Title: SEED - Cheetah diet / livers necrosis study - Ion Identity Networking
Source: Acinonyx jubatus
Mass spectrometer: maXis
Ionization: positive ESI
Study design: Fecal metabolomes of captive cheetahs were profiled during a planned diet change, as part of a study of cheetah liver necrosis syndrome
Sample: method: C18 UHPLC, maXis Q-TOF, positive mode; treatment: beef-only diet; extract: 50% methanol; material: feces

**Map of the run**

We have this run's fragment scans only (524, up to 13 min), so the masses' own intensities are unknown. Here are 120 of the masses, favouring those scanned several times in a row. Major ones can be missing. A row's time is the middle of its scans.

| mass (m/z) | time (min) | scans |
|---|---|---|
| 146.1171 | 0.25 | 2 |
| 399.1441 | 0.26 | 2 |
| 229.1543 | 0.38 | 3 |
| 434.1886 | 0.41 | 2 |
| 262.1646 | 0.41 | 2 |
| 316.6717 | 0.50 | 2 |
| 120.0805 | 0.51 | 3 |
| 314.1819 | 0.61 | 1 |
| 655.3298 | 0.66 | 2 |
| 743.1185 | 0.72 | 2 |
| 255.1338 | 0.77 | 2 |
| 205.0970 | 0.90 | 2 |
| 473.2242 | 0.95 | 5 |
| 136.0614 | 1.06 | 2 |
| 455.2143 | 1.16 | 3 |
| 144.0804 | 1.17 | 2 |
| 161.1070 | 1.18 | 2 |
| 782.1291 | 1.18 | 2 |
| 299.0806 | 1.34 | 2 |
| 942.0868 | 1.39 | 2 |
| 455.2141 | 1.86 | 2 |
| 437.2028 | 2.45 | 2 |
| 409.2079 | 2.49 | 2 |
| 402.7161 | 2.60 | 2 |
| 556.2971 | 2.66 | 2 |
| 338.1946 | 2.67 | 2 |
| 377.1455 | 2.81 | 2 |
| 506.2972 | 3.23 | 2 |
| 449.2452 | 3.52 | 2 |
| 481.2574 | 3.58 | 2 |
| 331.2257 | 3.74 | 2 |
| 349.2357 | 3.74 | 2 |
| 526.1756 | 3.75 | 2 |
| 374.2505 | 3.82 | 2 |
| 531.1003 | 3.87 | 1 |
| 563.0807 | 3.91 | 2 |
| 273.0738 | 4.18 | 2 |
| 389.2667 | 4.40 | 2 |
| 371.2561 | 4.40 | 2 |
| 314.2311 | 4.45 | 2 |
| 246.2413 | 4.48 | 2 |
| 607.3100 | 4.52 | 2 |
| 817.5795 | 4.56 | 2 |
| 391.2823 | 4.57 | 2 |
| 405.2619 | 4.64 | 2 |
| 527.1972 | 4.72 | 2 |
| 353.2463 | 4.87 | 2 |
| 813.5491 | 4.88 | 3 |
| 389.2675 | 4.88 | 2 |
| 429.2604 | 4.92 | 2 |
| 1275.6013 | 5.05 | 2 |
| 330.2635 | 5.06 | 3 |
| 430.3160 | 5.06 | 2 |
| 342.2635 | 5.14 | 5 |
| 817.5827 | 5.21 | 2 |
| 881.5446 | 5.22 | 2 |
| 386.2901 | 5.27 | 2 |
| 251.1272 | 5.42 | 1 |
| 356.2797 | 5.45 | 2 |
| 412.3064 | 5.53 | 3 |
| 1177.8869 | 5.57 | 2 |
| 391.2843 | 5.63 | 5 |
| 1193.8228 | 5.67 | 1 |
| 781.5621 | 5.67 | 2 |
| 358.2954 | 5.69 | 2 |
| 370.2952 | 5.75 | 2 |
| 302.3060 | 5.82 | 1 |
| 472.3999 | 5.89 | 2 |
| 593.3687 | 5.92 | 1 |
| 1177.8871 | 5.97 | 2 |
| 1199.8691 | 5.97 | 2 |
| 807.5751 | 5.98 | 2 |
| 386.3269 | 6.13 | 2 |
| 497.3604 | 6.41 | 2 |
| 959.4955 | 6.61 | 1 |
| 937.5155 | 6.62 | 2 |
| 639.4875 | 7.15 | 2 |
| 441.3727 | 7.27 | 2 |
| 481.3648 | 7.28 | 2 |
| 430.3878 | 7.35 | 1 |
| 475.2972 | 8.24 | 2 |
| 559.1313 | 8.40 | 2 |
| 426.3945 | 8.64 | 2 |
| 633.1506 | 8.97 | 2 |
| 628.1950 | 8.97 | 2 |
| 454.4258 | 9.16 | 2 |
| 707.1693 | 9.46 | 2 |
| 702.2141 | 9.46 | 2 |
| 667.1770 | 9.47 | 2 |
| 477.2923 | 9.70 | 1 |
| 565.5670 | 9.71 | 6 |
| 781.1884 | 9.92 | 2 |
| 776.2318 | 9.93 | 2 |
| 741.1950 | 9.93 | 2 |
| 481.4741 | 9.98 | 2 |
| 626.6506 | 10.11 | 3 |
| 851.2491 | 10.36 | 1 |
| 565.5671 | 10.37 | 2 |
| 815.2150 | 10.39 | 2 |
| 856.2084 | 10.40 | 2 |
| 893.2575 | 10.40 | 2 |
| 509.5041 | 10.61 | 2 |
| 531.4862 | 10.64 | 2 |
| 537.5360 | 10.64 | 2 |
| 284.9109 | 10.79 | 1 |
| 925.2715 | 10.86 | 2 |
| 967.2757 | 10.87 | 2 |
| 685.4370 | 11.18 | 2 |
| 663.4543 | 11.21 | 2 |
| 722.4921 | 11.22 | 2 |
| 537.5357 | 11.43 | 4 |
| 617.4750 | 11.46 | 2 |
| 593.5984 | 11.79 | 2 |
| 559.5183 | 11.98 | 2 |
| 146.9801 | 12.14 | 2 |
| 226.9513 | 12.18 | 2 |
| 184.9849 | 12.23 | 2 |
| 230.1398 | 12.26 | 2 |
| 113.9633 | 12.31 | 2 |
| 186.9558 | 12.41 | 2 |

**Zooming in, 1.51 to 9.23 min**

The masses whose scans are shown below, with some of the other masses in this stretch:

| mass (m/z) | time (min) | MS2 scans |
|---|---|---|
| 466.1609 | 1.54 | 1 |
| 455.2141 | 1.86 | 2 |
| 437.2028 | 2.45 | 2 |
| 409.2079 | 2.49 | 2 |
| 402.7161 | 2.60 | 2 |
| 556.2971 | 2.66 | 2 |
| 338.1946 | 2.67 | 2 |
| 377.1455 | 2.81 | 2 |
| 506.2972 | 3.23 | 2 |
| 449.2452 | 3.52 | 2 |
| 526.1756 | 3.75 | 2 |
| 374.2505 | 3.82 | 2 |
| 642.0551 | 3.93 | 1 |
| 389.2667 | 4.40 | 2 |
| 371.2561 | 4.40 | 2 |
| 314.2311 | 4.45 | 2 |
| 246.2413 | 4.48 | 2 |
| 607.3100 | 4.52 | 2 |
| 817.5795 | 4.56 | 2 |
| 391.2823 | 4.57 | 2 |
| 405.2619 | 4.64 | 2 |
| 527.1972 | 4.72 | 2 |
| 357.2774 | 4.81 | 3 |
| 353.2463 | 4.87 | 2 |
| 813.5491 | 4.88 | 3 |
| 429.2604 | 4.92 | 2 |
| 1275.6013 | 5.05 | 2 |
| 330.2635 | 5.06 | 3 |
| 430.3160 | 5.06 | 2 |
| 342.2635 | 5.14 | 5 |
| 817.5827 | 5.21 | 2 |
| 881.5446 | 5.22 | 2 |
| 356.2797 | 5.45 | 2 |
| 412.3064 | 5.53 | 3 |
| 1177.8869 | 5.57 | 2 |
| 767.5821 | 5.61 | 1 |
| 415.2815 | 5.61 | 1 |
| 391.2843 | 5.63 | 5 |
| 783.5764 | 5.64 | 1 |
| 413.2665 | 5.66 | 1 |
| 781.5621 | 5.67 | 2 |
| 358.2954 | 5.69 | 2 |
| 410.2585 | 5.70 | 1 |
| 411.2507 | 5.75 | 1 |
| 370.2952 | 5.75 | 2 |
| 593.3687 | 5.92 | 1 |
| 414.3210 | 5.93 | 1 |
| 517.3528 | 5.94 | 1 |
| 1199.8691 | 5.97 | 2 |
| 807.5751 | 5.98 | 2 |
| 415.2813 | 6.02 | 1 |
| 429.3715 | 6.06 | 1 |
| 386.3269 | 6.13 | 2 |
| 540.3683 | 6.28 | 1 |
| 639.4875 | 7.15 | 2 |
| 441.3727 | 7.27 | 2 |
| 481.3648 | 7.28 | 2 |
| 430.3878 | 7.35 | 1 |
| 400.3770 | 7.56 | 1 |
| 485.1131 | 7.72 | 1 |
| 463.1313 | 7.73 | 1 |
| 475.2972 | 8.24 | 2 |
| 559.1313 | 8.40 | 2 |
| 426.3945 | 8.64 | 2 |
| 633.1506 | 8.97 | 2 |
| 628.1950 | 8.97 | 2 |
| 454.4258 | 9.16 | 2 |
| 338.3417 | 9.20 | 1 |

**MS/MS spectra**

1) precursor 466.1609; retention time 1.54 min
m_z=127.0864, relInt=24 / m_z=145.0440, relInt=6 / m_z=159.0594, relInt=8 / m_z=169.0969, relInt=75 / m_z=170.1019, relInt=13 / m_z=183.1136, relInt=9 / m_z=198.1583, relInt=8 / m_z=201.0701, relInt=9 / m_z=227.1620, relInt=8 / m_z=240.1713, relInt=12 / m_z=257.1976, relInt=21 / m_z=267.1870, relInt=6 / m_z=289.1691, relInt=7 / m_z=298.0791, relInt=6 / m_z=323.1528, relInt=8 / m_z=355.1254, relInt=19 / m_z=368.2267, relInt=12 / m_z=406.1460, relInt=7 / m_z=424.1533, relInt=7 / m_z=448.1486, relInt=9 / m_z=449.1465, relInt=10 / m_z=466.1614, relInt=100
Mass differences fit H2O to 448.1486. No formula scored well. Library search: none.

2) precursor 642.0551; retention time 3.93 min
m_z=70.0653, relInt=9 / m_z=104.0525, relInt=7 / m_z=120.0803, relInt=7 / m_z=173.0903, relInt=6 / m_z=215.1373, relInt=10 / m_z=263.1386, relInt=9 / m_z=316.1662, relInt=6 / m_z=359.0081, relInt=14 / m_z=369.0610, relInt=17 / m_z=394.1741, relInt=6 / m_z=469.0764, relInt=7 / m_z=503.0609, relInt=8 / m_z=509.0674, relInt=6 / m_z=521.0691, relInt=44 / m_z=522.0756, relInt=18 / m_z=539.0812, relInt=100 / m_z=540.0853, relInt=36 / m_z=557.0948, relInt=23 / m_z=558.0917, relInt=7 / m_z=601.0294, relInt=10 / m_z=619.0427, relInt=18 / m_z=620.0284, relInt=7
Fragments with one fitting formula: 120.0803 C8H10N+, 70.0653 C4H8N+. No formula scored well. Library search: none.

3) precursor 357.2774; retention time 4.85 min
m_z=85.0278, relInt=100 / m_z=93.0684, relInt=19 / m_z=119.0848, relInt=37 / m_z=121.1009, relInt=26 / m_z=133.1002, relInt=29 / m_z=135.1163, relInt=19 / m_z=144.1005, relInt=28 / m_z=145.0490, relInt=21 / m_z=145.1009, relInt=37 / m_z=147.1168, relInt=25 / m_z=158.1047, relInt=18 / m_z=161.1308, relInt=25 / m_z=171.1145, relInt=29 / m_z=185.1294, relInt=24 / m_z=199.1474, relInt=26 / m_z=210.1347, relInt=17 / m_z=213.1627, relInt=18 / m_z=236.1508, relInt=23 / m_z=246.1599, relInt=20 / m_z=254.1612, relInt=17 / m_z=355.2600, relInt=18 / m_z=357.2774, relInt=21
Ion formula probably C24H37O2+.
Fragment ions:
  85.0278 = C4H5O2+
  93.0684 = C7H9+
  119.0848 = C9H11+
  121.1009 = C9H13+
  133.1002 = C10H13+
  135.1163 = C10H15+
  145.1009 = C11H13+
  147.1168 = C11H15+
  161.1308 = C12H17+
  199.1474 = C15H19+
  213.1627 = C16H21+
  357.2774 = precursor

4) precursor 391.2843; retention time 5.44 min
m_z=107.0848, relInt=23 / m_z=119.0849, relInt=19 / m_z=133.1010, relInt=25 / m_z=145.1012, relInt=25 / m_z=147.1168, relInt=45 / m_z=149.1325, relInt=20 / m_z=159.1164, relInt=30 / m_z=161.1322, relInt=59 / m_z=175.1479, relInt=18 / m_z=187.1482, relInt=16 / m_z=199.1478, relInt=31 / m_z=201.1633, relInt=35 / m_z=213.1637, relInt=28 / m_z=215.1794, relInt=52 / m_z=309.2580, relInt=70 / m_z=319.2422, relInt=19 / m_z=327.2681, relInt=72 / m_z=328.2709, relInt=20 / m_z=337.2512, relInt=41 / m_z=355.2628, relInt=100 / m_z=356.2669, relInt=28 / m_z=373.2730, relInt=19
Level 2: 12-Ketolithocholic acid | C24H38O4 | [M+H]+ | CC(CCC(=O)O)C1CCC2C3CCC4CC(O)CCC4(C)C3CC(=O)C12C.
Fragment ions:
  107.0848 = C8H11+
  119.0849 = C9H11+
  133.1010 = C10H13+
  145.1012 = C11H13+
  147.1168 = C11H15+
  149.1325 = C11H17+
  159.1164 = C12H15+
  161.1322 = C12H17+
  175.1479 = C13H19+
  187.1482 = C14H19+
  199.1478 = C15H19+
  201.1633 = C15H21+
  213.1637 = C16H21+
  215.1794 = C16H23+
  309.2580 = C23H33+
  319.2422 = C24H31+
  327.2681 = C23H35O+ (loss of CH2O2 + H2O)
  337.2512 = C24H33O+ (loss of 3 H2O)
  355.2628 = C24H35O2+ (loss of 2 H2O)
  373.2730 = C24H37O3+ (loss of H2O)

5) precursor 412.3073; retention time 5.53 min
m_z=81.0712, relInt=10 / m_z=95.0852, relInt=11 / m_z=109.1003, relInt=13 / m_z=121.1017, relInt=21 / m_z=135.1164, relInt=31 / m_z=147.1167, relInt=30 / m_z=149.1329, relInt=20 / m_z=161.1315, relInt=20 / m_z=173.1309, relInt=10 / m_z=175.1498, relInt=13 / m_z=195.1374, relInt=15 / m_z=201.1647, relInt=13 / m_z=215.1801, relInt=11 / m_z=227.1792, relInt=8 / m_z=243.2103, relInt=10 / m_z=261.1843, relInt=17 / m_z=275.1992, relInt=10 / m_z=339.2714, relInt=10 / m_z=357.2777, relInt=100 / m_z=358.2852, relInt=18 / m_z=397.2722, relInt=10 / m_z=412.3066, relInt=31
Ion formula probably C23H42NO5+. A better scan would help confirm this.
Fragment ions:
  95.0852 = C7H11+
  109.1003 = C8H13+
  121.1017 = C9H13+
  135.1164 = C10H15+
  147.1167 = C11H15+
  149.1329 = C11H17+
  161.1315 = C12H17+
  173.1309 = C13H17+
  195.1374 = C12H19O2+
  201.1647 = C15H21+
  215.1801 = C16H23+
  412.3066 = precursor

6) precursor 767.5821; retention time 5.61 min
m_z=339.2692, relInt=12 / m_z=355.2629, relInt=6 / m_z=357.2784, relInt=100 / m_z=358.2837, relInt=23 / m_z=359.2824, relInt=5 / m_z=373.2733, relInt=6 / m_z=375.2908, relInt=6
Ion C48H79O7+, likely [M+H]+ of C48H78O7; structure open.
Fragment ions:
  339.2692 = C24H35O+
  355.2629 = C24H35O2+
  357.2784 = C24H37O2+
  373.2733 = C24H37O3+
  375.2908 = C24H39O3+
Possible structures for C48H78O7 [M+H]+ (probability):
  CC(CCC(=O)OC1CCC2(C)C(C1)CC(O)C1C2CCC2(C)C(C(C)CCC(=O)O)CCC12)C1CCC2C3C(O)CC4CC(O)CCC4(C)C3CCC12C, p=0.12
  CC(CCC(=O)OC1CCC2(C)C(CCC3C2CC(O)C2(C)C(C(C)CCC(=O)O)CCC32)C1)C1CCC2C3CCC4CC(O)CCC4(C)C3CC(O)C12C, p=0.08
  CC(CCC(=O)O)C1CCC2C3C(O)CC4CC(OC(=O)CCC(C)C5CCC6C7CCC8CC(O)CCC8(C)C7CC(O)C56C)CCC4(C)C3CCC12C, p=0.03
  CC(CCC(=O)OC1CCC2(C)C(C1)CC(O)C1C2CCC2(C)C(C(C)CCC(=O)O)CCC12)C1CCC2C3CC(O)C4CC(O)CCC4(C)C3CCC12C, p=0.03
  CC(CCC(=O)OC1CC2CC(O)CCC2(C)C2CCC3(C)C(C(C)CCC(=O)O)CCC3C12)C1CCC2C3C(O)CC4CC(O)CCC4(C)C3CCC12C, p=0.03
  none of these, p=0.71

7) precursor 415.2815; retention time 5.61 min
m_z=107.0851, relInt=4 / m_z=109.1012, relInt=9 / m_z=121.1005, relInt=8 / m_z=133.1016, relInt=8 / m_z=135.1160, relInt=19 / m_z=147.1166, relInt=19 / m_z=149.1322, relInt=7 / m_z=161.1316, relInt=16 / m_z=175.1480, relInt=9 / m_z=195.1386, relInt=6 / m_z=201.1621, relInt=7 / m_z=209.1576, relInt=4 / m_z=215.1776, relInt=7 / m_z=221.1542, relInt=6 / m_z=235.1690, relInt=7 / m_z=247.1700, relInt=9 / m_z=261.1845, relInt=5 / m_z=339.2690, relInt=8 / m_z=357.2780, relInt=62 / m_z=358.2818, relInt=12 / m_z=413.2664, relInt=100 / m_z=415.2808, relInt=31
Composition C24H40NaO4+; not identified further.
Fragment ions:
  107.0851 = C8H11+
  109.1012 = C8H13+
  121.1005 = C9H13+
  133.1016 = C10H13+
  135.1160 = C10H15+
  147.1166 = C11H15+
  149.1322 = C11H17+
  161.1316 = C12H17+
  175.1480 = C13H19+
  195.1386 = C12H19O2+
  221.1542 = C14H21O2+
  235.1690 = C15H23O2+
  247.1700 = C16H23O2+
  261.1845 = C17H25O2+
  339.2690 = C24H35O+
  415.2808 = precursor

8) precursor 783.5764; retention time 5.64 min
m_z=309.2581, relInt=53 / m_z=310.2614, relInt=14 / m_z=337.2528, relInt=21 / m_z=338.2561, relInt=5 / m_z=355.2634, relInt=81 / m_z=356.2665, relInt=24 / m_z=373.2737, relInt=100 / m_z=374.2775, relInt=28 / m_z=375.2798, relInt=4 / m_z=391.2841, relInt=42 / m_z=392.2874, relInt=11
Ion formula probably C48H79O8+. A better scan would help confirm this.
Fragment ions:
  309.2581 = C23H33+
  337.2528 = C24H33O+
  355.2634 = C24H35O2+
  373.2737 = C24H37O3+
  391.2841 = C24H39O4+
Possible structures for C48H78O8 [M+H]+ (probability):
  CC(CCC(=O)O)C1CCC2C3C(O)CC4CC(OC(=O)CCC(C)C5CCC6C7C(O)CC8CC(O)CCC8(C)C7CC(O)C56C)CCC4(C)C3CCC12C, p=0.24
  CC(CCC(=O)OC1CCC2(C)C(C1)CC(O)C1C2CC(O)C2(C)C(C(C)CCC(=O)O)CCC12)C1CCC2C3CCC4CC(O)CCC4(C)C3CC(O)C12C, p=0.06
  CC(CCC(=O)OC1CCC2(C)C(C1)CC(O)C1C2CC(O)C2(C)C(C(C)CCC(=O)O)CCC12)C1CCC2C3C(O)CC4CC(O)CCC4(C)C3CCC12C, p=0.05
  none of these, p=0.65

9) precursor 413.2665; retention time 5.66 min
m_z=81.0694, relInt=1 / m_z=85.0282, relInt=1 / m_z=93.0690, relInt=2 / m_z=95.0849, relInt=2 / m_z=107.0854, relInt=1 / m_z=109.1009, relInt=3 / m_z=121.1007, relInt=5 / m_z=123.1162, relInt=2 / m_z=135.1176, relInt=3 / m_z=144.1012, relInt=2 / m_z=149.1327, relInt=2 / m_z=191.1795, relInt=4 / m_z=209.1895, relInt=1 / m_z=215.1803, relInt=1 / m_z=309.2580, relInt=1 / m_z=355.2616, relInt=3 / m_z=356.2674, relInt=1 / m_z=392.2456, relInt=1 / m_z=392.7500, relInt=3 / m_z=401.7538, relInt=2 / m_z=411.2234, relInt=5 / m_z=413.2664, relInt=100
This mass peaks at the same time as that of scan 4, and the two masses fit one molecule, C24H38O4, as [M+H]+ there and [M+Na]+ here. So this ion is probably C24H38NaO4+.
Fragment ions:
  81.0694 = C6H9+
  85.0282 = C4H5O2+
  93.0690 = C7H9+
  95.0849 = C7H11+
  107.0854 = C8H11+
  109.1009 = C8H13+
  121.1007 = C9H13+
  123.1162 = C9H15+
  135.1176 = C10H15+
  149.1327 = C11H17+
  191.1795 = C14H23+
  209.1895 = C14H25O+
  215.1803 = C16H23+
  309.2580 = C23H33+
  413.2664 = precursor

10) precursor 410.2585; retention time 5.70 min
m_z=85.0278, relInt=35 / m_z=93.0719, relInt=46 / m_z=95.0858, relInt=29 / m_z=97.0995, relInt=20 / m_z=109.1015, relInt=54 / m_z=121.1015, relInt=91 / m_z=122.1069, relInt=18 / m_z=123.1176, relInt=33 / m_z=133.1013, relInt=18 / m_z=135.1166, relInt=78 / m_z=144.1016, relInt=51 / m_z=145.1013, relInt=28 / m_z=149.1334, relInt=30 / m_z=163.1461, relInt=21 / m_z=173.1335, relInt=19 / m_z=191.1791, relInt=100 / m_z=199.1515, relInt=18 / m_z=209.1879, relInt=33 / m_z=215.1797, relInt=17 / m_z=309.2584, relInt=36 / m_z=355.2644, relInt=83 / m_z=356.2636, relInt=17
Fragments with one fitting formula: 145.1013 C11H13+, 135.1166 C10H15+, 133.1013 C10H13+, 123.1176 C9H15+, 121.1015 C9H13+, 109.1015 C8H13+, 95.0858 C7H11+, 85.0278 C4H5O2+. No formula scored well. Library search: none.

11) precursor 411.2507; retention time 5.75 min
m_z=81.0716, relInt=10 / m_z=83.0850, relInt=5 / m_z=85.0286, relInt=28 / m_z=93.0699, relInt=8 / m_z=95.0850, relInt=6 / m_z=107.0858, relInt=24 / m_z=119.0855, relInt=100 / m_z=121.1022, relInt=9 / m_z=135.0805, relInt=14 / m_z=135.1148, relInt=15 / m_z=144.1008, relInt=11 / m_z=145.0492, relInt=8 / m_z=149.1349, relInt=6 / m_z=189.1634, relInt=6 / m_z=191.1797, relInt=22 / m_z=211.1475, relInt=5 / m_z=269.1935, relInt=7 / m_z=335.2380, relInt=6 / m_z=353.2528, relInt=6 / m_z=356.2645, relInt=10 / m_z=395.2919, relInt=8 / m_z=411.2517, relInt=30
Ion C24H36NaO4+, likely [M+Na]+ of C24H36O4; structure open.
Fragment ions:
  83.0850 = C6H11+
  85.0286 = C4H5O2+
  93.0699 = C7H9+
  95.0850 = C7H11+
  107.0858 = C8H11+
  119.0855 = C9H11+
  135.0805 = C9H11O+
  145.0492 = C6H9O4+
  189.1634 = C14H21+
  191.1797 = C14H23+
  211.1475 = C16H19+
  335.2380 = C24H31O+
  411.2517 = precursor
Possible structures for C24H36O4 [M+Na]+ (probability):
  3,12-Diketocholanic acid, CC(CCC(=O)O)C1CCC2C3CCC4CC(=O)CCC4(C)C3CC(=O)C12C, p=0.18
  7alpha-hydroxy-3-oxochol-4-en-24-oate, CC(CCC(=O)O)C1CCC2C3C(O)CC4=CC(=O)CCC4(C)C3CCC12C, p=0.15
  3,6-Diketocholanic acid, CC(CCC(=O)O)C1CCC2C3CC(=O)C4CC(=O)CCC4(C)C3CCC12C, p=0.08
  CC(CCC(=O)O)C1CC(=O)C2=C3CCC4CC(O)CCC4(C)C3CCC21C, p=0.05
  none of these, p=0.54

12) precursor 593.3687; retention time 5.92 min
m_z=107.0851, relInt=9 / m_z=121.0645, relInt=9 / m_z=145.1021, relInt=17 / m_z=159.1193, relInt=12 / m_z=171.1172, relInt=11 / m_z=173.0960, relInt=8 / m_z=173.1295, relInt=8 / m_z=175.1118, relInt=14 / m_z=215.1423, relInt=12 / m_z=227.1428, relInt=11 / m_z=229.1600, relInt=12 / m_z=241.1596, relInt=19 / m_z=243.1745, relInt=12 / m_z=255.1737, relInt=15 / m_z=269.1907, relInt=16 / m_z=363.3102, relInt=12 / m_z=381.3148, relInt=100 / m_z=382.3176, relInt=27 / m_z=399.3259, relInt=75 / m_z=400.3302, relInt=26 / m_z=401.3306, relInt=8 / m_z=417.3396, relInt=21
Ion C33H53O9+, likely [M+H]+ of C33H52O9; structure open.
Fragment ions:
  107.0851 = C8H11+
  121.0645 = C8H9O+
  171.1172 = C13H15+
  173.0960 = C12H13O+
  175.1118 = C12H15O+
  215.1423 = C15H19O+
  227.1428 = C16H19O+
  241.1596 = C17H21O+
  243.1745 = C17H23O+
  255.1737 = C18H23O+
  269.1907 = C19H25O+
  363.3102 = C20H43O5+
  381.3148 = C27H41O+
  399.3259 = C27H43O2+

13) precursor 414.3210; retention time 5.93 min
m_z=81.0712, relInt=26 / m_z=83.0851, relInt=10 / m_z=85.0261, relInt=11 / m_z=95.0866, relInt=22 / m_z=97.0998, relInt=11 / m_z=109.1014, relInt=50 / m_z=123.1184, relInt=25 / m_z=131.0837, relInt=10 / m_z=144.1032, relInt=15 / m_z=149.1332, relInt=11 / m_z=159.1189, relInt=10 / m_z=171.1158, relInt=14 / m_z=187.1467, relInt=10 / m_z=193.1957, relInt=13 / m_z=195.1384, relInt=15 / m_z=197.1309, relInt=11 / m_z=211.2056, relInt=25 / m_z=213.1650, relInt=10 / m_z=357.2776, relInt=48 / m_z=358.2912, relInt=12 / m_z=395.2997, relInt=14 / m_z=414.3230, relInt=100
Ion formula probably C23H44NO5+.

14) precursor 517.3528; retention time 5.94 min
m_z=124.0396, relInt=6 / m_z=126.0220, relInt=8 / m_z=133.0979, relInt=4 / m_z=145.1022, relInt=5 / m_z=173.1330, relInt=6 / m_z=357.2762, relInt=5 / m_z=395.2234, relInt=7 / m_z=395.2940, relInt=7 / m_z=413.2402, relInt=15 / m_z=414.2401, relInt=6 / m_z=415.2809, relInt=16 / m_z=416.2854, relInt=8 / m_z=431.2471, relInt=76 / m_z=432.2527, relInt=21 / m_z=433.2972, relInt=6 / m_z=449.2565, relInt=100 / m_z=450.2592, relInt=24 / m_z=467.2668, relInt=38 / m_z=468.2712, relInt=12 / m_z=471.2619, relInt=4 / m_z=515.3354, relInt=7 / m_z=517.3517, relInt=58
Ion formula probably C29H50NaO6+. Some main peaks are unassigned, so the spectrum may be mixed.

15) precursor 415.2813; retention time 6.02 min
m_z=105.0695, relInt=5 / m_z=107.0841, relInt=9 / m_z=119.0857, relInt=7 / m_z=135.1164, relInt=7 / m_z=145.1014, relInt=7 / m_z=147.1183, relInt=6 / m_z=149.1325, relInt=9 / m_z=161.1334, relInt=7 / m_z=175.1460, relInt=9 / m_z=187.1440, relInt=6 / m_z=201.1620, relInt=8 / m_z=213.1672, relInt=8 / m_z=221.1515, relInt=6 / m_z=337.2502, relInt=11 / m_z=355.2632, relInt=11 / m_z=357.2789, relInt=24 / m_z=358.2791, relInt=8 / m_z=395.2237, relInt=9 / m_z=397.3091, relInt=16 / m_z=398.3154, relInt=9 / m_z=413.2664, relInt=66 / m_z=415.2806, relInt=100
Composition C24H40NaO4+; not identified further.

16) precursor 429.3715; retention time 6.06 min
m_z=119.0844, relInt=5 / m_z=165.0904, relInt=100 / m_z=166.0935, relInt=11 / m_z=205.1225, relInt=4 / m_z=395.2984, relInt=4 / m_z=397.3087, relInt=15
Ion formula probably C29H49O2+.
Fragment ions:
  119.0844 = C9H11+
  165.0904 = C10H13O2+
  205.1225 = C13H17O2+

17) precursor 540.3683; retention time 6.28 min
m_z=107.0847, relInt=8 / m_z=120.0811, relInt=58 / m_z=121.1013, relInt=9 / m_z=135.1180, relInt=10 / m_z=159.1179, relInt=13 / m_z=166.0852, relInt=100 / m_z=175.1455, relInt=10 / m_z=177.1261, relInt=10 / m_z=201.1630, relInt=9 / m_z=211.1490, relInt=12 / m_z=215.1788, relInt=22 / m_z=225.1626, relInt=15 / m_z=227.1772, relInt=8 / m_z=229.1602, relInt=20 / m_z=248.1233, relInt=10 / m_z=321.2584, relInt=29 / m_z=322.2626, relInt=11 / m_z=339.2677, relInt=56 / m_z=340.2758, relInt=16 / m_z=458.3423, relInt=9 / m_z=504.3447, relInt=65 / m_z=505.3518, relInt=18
[M+H]+ of C33H49NO5, probably Phe-DCA, CC(CCC(=O)NC(Cc1ccccc1)C(=O)O)C1CCC2C3CCC4CC(O)CCC4(C)C3CC(O)C12C.
Fragment ions:
  107.0847 = C8H11+
  120.0811 = C8H10N+ phenylalanine immonium
  121.1013 = C9H13+
  166.0852 = C9H12NO2+
  177.1261 = C12H17O+
  201.1630 = C15H21+
  211.1490 = C16H19+
  215.1788 = C16H23+
  225.1626 = C17H21+
  227.1772 = C17H23+
  321.2584 = C24H33+
  339.2677 = C24H35O+
  458.3423 = C32H44NO+
  504.3447 = C33H46NO3+ (loss of 2 H2O)
Possible structures for C33H49NO5 [M+H]+ (probability):
  Phe-DCA, CC(CCC(=O)NC(Cc1ccccc1)C(=O)O)C1CCC2C3CCC4CC(O)CCC4(C)C3CC(O)C12C, p=0.72
  Phenylalanine conjugated chenodeoxycholic acid, CC(CCC(=O)NC(Cc1ccccc1)C(=O)O)C1CCC2C3C(O)CC4CC(O)CCC4(C)C3CCC12C, p=0.04
  none of these, p=0.24

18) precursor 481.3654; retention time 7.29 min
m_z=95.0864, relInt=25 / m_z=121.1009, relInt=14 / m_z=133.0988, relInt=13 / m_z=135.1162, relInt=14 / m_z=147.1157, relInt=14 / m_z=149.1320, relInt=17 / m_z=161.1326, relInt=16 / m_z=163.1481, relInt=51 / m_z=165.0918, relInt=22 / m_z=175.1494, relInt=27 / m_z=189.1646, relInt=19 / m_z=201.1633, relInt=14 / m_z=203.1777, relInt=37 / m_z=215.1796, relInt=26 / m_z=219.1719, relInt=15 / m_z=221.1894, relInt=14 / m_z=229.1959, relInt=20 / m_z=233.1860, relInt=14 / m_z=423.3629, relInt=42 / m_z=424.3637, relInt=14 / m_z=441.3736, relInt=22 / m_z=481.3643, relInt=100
Ion C30H50NaO3+, likely [M+Na]+ of C30H50O3; structure open.
Fragment ions:
  95.0864 = C7H11+
  121.1009 = C9H13+
  135.1162 = C10H15+
  147.1157 = C11H15+
  149.1320 = C11H17+
  161.1326 = C12H17+
  163.1481 = C12H19+
  165.0918 = C10H13O2+
  189.1646 = C14H21+
  201.1633 = C15H21+
  215.1796 = C16H23+
  221.1894 = C15H25O+
  229.1959 = C17H25+
  233.1860 = C14H26NaO+
  423.3629 = C30H47O+
  441.3736 = C30H49O2+ (loss of HNaO)
  481.3643 = precursor

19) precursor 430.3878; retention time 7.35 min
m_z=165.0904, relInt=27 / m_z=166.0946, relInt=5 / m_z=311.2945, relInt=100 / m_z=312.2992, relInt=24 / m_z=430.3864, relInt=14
Ion formula probably C25H52NO4+. A better scan would help confirm this.
Fragment ions:
  165.0904 = C10H13O2+
  311.2945 = C20H39O2+
  430.3864 = precursor

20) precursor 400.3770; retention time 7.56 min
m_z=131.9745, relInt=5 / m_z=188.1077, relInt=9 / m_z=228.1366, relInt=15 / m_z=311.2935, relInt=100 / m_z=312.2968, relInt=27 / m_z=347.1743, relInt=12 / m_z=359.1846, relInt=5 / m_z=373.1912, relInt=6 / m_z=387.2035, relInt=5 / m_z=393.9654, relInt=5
Ion formula probably C24H50NO3+.
Fragment ions:
  311.2935 = C20H39O2+ (loss of C4H11NO)

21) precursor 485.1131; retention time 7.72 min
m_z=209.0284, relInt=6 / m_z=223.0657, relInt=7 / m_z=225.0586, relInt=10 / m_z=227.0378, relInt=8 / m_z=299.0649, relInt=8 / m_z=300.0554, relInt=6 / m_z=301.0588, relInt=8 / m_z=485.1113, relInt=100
Reads as siloxane background ion. A better scan would help confirm this.

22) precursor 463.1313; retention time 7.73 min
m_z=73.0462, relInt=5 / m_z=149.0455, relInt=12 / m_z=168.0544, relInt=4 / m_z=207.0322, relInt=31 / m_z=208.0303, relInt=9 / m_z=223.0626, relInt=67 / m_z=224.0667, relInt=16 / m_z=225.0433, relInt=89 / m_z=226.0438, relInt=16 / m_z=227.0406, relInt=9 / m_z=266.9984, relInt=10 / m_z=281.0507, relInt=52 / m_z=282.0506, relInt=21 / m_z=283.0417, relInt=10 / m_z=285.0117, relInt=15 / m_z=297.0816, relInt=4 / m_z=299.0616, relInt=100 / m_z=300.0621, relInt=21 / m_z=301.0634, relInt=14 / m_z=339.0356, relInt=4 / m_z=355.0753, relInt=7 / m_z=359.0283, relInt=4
No formula scored well. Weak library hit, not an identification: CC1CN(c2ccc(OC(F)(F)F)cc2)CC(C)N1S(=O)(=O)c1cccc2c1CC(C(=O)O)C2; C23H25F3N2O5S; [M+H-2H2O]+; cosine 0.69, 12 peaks.

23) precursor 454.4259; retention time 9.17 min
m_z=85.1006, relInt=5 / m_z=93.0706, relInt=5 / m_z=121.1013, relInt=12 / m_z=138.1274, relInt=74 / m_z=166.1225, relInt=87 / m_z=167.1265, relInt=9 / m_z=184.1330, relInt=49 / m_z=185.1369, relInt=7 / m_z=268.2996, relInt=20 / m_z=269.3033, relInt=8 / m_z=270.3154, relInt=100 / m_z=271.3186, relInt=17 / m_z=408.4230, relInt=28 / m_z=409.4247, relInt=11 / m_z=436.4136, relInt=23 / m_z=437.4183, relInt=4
Tentatively 10-(octadecylamino)-10-oxodecanoic acid, CCCCCCCCCCCCCCCCCCNC(=O)CCCCCCCCC(=O)O or a related isomer (C28H55NO3, [M+H]+). Class: Fatty Acyls.
Fragment ions:
  85.1006 = C6H13+
  93.0706 = C7H9+
  121.1013 = C9H13+
  138.1274 = C9H16N+
  166.1225 = C10H16NO+
  184.1330 = C10H18NO2+
  268.2996 = C18H38N+
  270.3154 = C18H40N+
  436.4136 = C28H54NO2+ (loss of H2O)

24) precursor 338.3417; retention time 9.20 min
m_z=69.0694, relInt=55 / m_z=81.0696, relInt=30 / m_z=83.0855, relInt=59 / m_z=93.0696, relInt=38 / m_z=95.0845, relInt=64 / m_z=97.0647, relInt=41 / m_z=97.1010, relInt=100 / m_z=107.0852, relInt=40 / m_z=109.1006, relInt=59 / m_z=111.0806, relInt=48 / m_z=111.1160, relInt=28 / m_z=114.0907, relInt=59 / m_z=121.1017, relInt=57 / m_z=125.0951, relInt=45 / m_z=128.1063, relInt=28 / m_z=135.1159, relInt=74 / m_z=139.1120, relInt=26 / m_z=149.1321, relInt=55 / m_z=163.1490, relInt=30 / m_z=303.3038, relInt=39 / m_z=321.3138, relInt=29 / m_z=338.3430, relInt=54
Ion C22H44NO+, likely [M+H]+ of C22H43NO; structure open.
Fragment ions:
  69.0694 = C5H9+
  81.0696 = C6H9+
  83.0855 = C6H11+
  93.0696 = C7H9+
  95.0845 = C7H11+
  97.0647 = C6H9O+
  97.1010 = C7H13+
  107.0852 = C8H11+
  109.1006 = C8H13+
  111.0806 = C7H11O+
  111.1160 = C8H15+
  114.0907 = C6H12NO+
  121.1017 = C9H13+
  125.0951 = C8H13O+
  128.1063 = C7H14NO+
  135.1159 = C10H15+
  139.1120 = C9H15O+
  149.1321 = C11H17+
  303.3038 = C22H39+ (loss of H2O + NH3)
  321.3138 = C22H41O+ (loss of NH3)
  338.3430 = precursor

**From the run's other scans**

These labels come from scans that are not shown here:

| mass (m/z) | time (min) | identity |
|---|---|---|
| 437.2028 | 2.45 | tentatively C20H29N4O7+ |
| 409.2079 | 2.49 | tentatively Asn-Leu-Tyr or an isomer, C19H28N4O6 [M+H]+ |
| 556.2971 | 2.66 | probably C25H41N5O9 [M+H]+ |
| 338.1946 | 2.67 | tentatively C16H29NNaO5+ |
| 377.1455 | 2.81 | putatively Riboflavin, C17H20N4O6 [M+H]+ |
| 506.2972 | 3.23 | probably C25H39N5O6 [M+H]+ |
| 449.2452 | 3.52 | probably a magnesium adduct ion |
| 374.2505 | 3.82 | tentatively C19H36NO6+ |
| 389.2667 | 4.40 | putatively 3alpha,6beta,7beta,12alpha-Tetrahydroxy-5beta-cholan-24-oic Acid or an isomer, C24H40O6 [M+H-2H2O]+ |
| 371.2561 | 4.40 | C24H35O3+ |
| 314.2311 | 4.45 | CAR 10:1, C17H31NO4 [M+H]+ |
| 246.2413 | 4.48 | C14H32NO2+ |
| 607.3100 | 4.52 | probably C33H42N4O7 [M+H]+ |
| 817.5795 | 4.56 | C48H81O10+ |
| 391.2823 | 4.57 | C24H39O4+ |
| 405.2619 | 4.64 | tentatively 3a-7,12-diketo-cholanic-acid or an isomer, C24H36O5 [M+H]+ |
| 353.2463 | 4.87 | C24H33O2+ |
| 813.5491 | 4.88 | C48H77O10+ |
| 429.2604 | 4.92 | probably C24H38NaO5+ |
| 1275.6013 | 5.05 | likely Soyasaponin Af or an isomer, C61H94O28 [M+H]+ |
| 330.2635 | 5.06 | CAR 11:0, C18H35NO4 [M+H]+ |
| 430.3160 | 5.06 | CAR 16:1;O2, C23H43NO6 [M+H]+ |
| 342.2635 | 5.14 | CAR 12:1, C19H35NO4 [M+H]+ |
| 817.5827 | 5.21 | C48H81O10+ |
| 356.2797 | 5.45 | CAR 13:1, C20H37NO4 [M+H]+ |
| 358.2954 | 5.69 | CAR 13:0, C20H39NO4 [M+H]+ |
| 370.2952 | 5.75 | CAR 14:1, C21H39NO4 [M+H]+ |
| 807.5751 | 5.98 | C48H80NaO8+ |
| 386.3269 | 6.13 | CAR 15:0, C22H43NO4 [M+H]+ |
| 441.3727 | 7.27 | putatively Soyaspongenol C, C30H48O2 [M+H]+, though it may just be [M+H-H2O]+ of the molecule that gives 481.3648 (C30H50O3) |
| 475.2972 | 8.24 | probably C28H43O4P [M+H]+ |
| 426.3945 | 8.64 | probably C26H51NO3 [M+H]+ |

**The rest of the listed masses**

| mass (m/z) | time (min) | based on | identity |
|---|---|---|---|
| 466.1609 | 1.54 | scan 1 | unknown |
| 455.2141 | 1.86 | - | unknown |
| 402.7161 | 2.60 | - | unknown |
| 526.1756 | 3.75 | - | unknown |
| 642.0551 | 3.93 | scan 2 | unknown |
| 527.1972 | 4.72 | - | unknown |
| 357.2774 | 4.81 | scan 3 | tentatively C24H37O2+ |
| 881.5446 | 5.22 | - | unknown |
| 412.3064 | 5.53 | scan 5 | tentatively C23H42NO5+ |
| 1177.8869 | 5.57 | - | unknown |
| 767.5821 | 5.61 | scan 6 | probably C48H78O7 [M+H]+ |
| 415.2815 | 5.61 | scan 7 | C24H40NaO4+ |
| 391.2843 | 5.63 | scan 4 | putatively 12-Ketolithocholic acid, C24H38O4 [M+H]+ |
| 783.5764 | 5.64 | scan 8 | tentatively C48H79O8+ |
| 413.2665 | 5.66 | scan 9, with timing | probably [M+Na]+ of the molecule that gives 391.2843 (putatively 12-Ketolithocholic acid) |
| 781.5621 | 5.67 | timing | probably [2M+H]+ of the molecule that gives 391.2843 (putatively 12-Ketolithocholic acid) |
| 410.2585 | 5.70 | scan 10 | unknown |
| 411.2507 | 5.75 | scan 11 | probably C24H36O4 [M+Na]+ |
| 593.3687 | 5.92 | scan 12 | probably C33H52O9 [M+H]+ |
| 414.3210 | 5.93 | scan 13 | tentatively C23H44NO5+ |
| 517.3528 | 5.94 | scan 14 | tentatively C29H50NaO6+ (the spectrum may be mixed) |
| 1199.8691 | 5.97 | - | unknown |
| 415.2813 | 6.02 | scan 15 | probably C24H40NaO4+ |
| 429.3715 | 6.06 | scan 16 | tentatively C29H49O2+ |
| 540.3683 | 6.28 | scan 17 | likely Phe-DCA, C33H49NO5 [M+H]+ |
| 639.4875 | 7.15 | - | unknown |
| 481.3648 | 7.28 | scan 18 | probably C30H50O3 [M+Na]+ |
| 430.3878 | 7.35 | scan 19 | tentatively C25H52NO4+ |
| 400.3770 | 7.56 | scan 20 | tentatively C24H50NO3+ |
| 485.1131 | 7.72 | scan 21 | probably a siloxane background ion |
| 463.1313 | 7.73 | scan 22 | unknown |
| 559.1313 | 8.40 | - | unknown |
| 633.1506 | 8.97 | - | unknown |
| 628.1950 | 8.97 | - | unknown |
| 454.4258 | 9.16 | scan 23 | tentatively 10-(octadecylamino)-10-oxodecanoic acid or an isomer, C28H55NO3 [M+H]+, usually a lab contaminant |
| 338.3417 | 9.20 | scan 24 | probably C22H43NO [M+H]+ |

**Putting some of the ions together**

- At 5.63 min, 3 masses probably come from one molecule, putatively 12-Ketolithocholic acid (C24H38O4): 391.2843 [M+H]+, 413.2665 [M+Na]+ and 781.5621 [2M+H]+.